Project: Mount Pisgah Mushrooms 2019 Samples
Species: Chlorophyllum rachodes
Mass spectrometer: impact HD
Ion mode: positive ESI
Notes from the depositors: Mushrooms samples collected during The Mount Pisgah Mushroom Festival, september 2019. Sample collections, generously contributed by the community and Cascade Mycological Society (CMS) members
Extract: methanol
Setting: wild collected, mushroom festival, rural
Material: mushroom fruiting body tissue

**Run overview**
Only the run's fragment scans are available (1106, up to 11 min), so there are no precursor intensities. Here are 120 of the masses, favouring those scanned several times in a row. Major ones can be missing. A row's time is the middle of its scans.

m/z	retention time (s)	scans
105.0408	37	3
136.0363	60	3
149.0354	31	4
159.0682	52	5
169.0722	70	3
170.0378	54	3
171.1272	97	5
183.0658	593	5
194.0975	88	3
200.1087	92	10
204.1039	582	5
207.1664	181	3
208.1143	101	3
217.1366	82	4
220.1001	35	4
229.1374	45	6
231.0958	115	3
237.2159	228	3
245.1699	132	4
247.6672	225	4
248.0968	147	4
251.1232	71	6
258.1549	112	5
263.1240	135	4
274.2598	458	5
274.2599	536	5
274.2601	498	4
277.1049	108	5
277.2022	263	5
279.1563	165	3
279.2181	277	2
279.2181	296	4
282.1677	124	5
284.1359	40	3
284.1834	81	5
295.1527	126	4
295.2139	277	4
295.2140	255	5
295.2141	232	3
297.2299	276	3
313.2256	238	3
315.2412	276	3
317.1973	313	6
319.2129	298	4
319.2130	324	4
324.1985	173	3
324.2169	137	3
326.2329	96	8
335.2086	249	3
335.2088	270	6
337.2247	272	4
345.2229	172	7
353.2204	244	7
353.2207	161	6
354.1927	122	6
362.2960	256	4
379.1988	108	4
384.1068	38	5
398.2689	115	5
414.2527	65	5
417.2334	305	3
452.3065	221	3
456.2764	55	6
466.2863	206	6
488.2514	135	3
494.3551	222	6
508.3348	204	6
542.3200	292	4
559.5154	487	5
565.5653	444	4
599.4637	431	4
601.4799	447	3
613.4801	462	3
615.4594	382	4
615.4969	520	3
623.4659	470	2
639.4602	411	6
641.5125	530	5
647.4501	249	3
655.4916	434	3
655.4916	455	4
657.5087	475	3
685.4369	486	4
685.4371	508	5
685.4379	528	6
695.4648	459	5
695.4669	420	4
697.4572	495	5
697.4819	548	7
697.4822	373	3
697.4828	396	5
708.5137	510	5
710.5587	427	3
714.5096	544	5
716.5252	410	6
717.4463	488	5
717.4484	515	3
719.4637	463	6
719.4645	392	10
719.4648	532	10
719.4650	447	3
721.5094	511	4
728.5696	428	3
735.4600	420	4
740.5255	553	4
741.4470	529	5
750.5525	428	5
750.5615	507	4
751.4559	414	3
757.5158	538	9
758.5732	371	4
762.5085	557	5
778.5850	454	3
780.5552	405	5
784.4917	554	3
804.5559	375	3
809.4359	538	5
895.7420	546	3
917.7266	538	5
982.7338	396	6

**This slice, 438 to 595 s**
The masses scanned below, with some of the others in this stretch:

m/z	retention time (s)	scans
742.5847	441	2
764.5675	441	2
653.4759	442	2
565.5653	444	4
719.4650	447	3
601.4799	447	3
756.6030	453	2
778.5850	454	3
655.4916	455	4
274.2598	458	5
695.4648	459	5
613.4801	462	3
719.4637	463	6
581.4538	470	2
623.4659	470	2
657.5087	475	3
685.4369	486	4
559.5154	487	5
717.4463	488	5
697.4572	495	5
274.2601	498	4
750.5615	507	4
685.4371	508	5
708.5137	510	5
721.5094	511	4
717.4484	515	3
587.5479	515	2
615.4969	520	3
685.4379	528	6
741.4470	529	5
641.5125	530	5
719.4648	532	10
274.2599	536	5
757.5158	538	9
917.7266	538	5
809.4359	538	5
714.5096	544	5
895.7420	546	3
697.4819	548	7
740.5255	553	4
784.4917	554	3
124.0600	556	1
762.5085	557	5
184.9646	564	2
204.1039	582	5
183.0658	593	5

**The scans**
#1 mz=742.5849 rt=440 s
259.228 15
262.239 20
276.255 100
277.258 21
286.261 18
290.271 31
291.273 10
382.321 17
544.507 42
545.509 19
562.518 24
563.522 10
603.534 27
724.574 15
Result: Ion formula probably C42H80NO9+.
Fragment ions: m/z 259.228 C15H31O3+ | m/z 262.239 C14H32NO3+ | m/z 382.321 C27H42O+• | m/z 562.518 C36H68NO3+ loss of C6H12O6 | m/z 603.534 C39H71O4+ loss of C3H9NO5 | m/z 724.574 C42H78NO8+ loss of H2O

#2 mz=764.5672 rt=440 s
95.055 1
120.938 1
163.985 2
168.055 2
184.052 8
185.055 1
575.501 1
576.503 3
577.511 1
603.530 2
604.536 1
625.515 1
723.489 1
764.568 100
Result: Tentatively the lipid HexCer 36:2;O3 (C42H79NO9, [M+Na]+). This ion alone may not settle the call.
Fragment ions: m/z 184.052 C12H8O2+• | m/z 603.530 C37H72NaO4+ loss of C5H7NO5 | m/z 625.515 C39H70NaO4+ loss of C3H9NO5 | m/z 764.568 C42H79NNaO9+ precursor

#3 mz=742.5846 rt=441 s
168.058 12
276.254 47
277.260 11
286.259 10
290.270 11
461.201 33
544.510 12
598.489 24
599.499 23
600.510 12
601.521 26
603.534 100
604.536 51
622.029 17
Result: Comes out with scan 2, and together they fit one molecule, C42H79NO9, as [M+Na]+ there and [M+H]+ here. Tentatively the lipid HexCer 36:2;O3 (C42H79NO9, [M+H]+). This scan alone may not settle the call.
Fragment ions: m/z 168.058 C12H8O+• | m/z 276.254 C15H34NO3+ | m/z 290.270 C16H36NO3+ | m/z 544.510 C36H66NO2+ loss of C6H14O7 | m/z 600.510 C39H68O4+• | m/z 601.521 C39H69O4+ | m/z 603.534 C39H71O4+ loss of C3H9NO5

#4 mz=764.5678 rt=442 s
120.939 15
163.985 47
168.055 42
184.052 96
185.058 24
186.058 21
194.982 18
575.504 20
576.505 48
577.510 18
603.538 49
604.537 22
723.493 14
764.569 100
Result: Ion formula probably C42H79NNaO9+. This ion alone may not settle the call.

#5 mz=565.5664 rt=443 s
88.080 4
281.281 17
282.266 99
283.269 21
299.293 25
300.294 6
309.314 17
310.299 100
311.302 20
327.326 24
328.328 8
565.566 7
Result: Candidate ion formulas, none certain: C36H73N2O2+, score 0.50. If right, neutral C36H72N2O2, [M+H]+. Assuming C36H73N2O2+: fragment formulas: 327.326 C21H43O2+, 309.314 C21H41O+.

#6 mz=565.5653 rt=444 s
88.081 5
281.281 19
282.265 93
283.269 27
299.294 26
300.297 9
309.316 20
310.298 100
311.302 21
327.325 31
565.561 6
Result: Candidate ion formulas, none certain: C36H73N2O2+, score 0.12.

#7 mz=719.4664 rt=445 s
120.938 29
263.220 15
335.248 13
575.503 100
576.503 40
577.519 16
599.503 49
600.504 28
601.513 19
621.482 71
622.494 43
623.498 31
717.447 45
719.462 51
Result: Likely the lipid PA 36:4 (C39H69O8P, [M+Na]+). This scan alone may not settle the call.
Fragment ions: m/z 263.220 C14H31O4+ | m/z 577.519 C37H69O4+ loss of C2NaO4P | m/z 599.503 C37H68NaO4+ loss of C2HO4P | m/z 621.482 C39H66NaO4+ loss of H3PO4 | m/z 622.494 C39H67NaO4+• | m/z 623.498 C39H68NaO4+ loss of HO4P | m/z 719.462 C39H69NaO8P+ precursor

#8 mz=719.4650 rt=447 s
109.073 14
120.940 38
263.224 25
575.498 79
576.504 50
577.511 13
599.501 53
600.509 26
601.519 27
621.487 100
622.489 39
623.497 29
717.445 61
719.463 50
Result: C39H69NaO8P+; most likely C39H69O8P as [M+Na]+. No structure assigned.

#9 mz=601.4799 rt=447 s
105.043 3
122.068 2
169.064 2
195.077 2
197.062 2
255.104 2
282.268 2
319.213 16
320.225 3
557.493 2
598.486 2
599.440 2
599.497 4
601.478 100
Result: Candidate ion formulas, none certain: C33H65N2O7+, score 0.09.

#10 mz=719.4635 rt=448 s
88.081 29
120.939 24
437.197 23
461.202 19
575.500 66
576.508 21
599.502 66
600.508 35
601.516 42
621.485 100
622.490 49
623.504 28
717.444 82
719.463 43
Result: Likely the lipid PA 36:4 (C39H69O8P, [M+Na]+).

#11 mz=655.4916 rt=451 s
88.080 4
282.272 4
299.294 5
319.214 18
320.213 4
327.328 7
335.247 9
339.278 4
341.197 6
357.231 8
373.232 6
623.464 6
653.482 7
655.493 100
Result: Mass differences fit CH4O to 623.464.

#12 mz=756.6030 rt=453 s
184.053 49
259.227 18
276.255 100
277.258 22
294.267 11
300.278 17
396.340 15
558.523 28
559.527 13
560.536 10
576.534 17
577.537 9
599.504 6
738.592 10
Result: Likely the lipid HexCer 37:2;O3 (C43H81NO9, [M+H]+). This scan alone may not settle the call.
Fragment ions: m/z 184.053 C12H8O2+• | m/z 259.227 C15H31O3+ | m/z 276.255 C15H34NO3+ | m/z 396.340 C28H44O+• | m/z 558.523 C37H68NO2+ loss of C6H14O7 | m/z 576.534 C37H70NO3+ loss of C6H12O6 | m/z 577.537 C41H69O+ | m/z 738.592 C43H80NO8+ loss of H2O

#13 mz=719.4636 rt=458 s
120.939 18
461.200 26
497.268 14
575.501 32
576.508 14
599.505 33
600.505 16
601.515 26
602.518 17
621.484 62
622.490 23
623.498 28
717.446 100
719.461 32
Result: Ion formula probably C39H69NaO8P+.

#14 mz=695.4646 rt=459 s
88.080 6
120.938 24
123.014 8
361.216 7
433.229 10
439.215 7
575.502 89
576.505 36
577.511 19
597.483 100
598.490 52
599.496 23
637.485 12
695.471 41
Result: Likely the lipid PA 34:2 (C37H69O8P, [M+Na]+).
Fragment ions: m/z 361.216 C25H29O2+ | m/z 575.502 C35H68NaO4+ loss of C2HO4P | m/z 597.483 C37H66NaO4+ loss of H3PO4

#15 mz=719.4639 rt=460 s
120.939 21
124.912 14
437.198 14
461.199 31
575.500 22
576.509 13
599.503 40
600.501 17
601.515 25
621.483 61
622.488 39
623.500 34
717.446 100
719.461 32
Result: Composition C39H69NaO8P+; not identified further.

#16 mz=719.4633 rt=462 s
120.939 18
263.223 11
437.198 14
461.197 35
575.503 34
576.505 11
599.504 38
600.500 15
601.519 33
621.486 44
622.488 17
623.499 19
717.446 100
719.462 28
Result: Ion formula probably C39H69NaO8P+.

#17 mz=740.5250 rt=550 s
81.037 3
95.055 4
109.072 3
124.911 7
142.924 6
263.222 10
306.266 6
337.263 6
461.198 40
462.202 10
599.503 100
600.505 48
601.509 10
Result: Lipid: PE 36:4 (C41H74NO8P, [M+H]+). Sum composition; the individual chains are not resolved.
Fragment ions: m/z 263.222 C14H31O4+ | m/z 599.503 C39H67O4+ loss of C2H8NO4P

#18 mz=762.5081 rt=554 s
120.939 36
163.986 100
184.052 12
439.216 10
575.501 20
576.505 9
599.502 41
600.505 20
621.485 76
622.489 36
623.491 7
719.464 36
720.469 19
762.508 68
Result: Appears at about the same time as scan 17, and together they fit one molecule, C41H74NO8P, as [M+H]+ there and [M+Na]+ here. The ion is then C41H74NNaO8P+.
Fragment ions: m/z 621.485 C39H66NaO4+ loss of C2H8NO4P | m/z 719.464 C39H69NaO8P+ loss of C2H5N | m/z 720.469 C39H70NaO8P+• | m/z 762.508 C41H74NNaO8P+ precursor

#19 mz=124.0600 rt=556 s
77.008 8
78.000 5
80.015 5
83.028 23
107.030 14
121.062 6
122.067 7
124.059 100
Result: Ion formula probably C2H7N5Na+. This scan alone may not settle the call.

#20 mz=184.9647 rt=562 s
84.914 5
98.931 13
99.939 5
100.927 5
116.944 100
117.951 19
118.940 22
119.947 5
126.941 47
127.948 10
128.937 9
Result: Reads as inorganic or metal-containing ion.

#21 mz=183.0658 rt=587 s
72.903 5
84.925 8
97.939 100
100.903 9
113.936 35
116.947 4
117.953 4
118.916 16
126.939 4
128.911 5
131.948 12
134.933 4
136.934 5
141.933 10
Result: Reads as inorganic or metal-containing ion.

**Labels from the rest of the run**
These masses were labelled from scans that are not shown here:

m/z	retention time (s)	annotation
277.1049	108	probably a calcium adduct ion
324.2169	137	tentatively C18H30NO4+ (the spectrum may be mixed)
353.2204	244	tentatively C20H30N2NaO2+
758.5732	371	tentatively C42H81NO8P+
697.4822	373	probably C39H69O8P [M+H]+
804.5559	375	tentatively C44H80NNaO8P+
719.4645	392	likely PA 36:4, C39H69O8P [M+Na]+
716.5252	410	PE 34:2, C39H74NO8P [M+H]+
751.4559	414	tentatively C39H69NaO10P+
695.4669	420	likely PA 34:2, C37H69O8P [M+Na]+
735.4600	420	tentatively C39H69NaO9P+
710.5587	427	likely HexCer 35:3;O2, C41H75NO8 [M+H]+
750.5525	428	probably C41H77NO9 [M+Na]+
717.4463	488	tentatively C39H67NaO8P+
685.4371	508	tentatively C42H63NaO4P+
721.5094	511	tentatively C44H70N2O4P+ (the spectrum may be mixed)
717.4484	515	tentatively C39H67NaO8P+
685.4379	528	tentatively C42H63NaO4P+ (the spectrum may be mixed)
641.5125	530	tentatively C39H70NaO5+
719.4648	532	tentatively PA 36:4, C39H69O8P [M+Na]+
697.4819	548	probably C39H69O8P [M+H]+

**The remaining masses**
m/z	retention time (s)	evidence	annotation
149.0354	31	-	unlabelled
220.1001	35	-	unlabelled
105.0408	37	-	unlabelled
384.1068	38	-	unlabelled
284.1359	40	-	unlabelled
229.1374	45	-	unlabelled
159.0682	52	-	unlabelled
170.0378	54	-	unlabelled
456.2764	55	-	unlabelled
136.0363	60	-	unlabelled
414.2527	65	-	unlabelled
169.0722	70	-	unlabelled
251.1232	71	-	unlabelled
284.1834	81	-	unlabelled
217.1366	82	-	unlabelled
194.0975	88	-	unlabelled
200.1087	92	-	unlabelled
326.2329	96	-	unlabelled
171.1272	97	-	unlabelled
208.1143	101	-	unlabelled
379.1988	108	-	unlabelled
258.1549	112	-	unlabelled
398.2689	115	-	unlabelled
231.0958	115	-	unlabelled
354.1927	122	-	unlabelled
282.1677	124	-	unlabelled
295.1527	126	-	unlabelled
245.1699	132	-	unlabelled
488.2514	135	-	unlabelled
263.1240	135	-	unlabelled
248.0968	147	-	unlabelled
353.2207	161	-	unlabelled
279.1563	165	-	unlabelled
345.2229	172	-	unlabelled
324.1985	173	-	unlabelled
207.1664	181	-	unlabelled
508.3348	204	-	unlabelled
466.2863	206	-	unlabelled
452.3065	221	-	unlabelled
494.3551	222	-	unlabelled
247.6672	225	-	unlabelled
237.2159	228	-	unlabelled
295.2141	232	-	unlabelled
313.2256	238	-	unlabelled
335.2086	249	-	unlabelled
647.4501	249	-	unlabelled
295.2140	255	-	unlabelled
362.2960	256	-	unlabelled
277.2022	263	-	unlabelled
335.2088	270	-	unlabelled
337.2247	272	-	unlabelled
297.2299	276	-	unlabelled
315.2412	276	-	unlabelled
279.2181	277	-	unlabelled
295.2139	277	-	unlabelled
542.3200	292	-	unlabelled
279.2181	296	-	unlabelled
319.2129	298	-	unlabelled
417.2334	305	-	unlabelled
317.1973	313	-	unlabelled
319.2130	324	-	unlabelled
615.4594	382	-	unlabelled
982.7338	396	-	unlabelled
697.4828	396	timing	probably [M+H]+ of the molecule that gives 719.4645 (likely PA 36:4)
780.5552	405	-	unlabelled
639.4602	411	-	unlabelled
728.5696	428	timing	probably [M+H]+ of the molecule that gives 750.5525 (C41H77NO9)
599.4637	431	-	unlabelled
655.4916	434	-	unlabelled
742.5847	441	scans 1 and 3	tentatively HexCer 36:2;O3, C42H79NO9 [M+H]+
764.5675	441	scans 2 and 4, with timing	probably [M+Na]+ of the molecule that gives 742.5847 (tentatively HexCer 36:2;O3)
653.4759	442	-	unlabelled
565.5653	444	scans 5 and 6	unlabelled
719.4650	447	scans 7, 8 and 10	likely PA 36:4, C39H69O8P [M+Na]+
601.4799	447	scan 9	unlabelled
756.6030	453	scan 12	likely HexCer 37:2;O3, C43H81NO9 [M+H]+
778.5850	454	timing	probably [M+Na]+ of the molecule that gives 756.6030 (likely HexCer 37:2;O3)
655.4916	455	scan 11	unlabelled
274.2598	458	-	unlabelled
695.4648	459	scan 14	likely PA 34:2, C37H69O8P [M+Na]+
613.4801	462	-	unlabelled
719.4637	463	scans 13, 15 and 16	tentatively C39H69NaO8P+
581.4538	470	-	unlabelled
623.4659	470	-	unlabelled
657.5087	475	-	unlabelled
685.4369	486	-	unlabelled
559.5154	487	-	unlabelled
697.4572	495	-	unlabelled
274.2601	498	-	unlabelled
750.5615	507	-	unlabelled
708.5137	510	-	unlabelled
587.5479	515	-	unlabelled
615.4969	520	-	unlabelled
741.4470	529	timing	probably [M+2Na-H]+ of the molecule that gives 719.4648 (tentatively PA 36:4)
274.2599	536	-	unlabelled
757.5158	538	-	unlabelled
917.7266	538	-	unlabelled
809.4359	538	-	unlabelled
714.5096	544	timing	probably [M+NH4]+ of the molecule that gives 697.4819 (C39H69O8P)
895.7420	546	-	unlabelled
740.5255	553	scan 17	PE 36:4, C41H74NO8P [M+H]+
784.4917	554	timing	probably [M+2Na-H]+ of the molecule that gives 740.5255 (PE 36:4)
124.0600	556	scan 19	tentatively C2H7N5Na+
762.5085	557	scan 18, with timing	probably [M+Na]+ of the molecule that gives 740.5255 (PE 36:4)
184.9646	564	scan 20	probably an inorganic or metal-containing ion
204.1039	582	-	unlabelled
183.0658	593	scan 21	probably an inorganic or metal-containing ion

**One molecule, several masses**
- At 392 s, 2 masses probably come from one molecule, likely PA 36:4 (C39H69O8P): 719.4645 [M+Na]+ and 697.4828 [M+H]+.
- At 428 s, 2 masses probably come from one molecule, C41H77NO9: 750.5525 [M+Na]+ and 728.5696 [M+H]+.
- At 441 s, 2 masses probably come from one molecule, tentatively HexCer 36:2;O3 (C42H79NO9): 742.5847 [M+H]+ and 764.5675 [M+Na]+.
- At 453 s, 2 masses probably come from one molecule, likely HexCer 37:2;O3 (C43H81NO9): 756.6030 [M+H]+ and 778.5850 [M+Na]+.
- At 532 s, 2 masses probably come from one molecule, tentatively PA 36:4 (C39H69O8P): 719.4648 [M+Na]+ and 741.4470 [M+2Na-H]+.
- At 548 s, 2 masses probably come from one molecule, C39H69O8P: 697.4819 [M+H]+ and 714.5096 [M+NH4]+.
- At 553 s, 3 masses probably come from one molecule, PE 36:4 (C41H74NO8P): 740.5255 [M+H]+, 762.5085 [M+Na]+ and 784.4917 [M+2Na-H]+.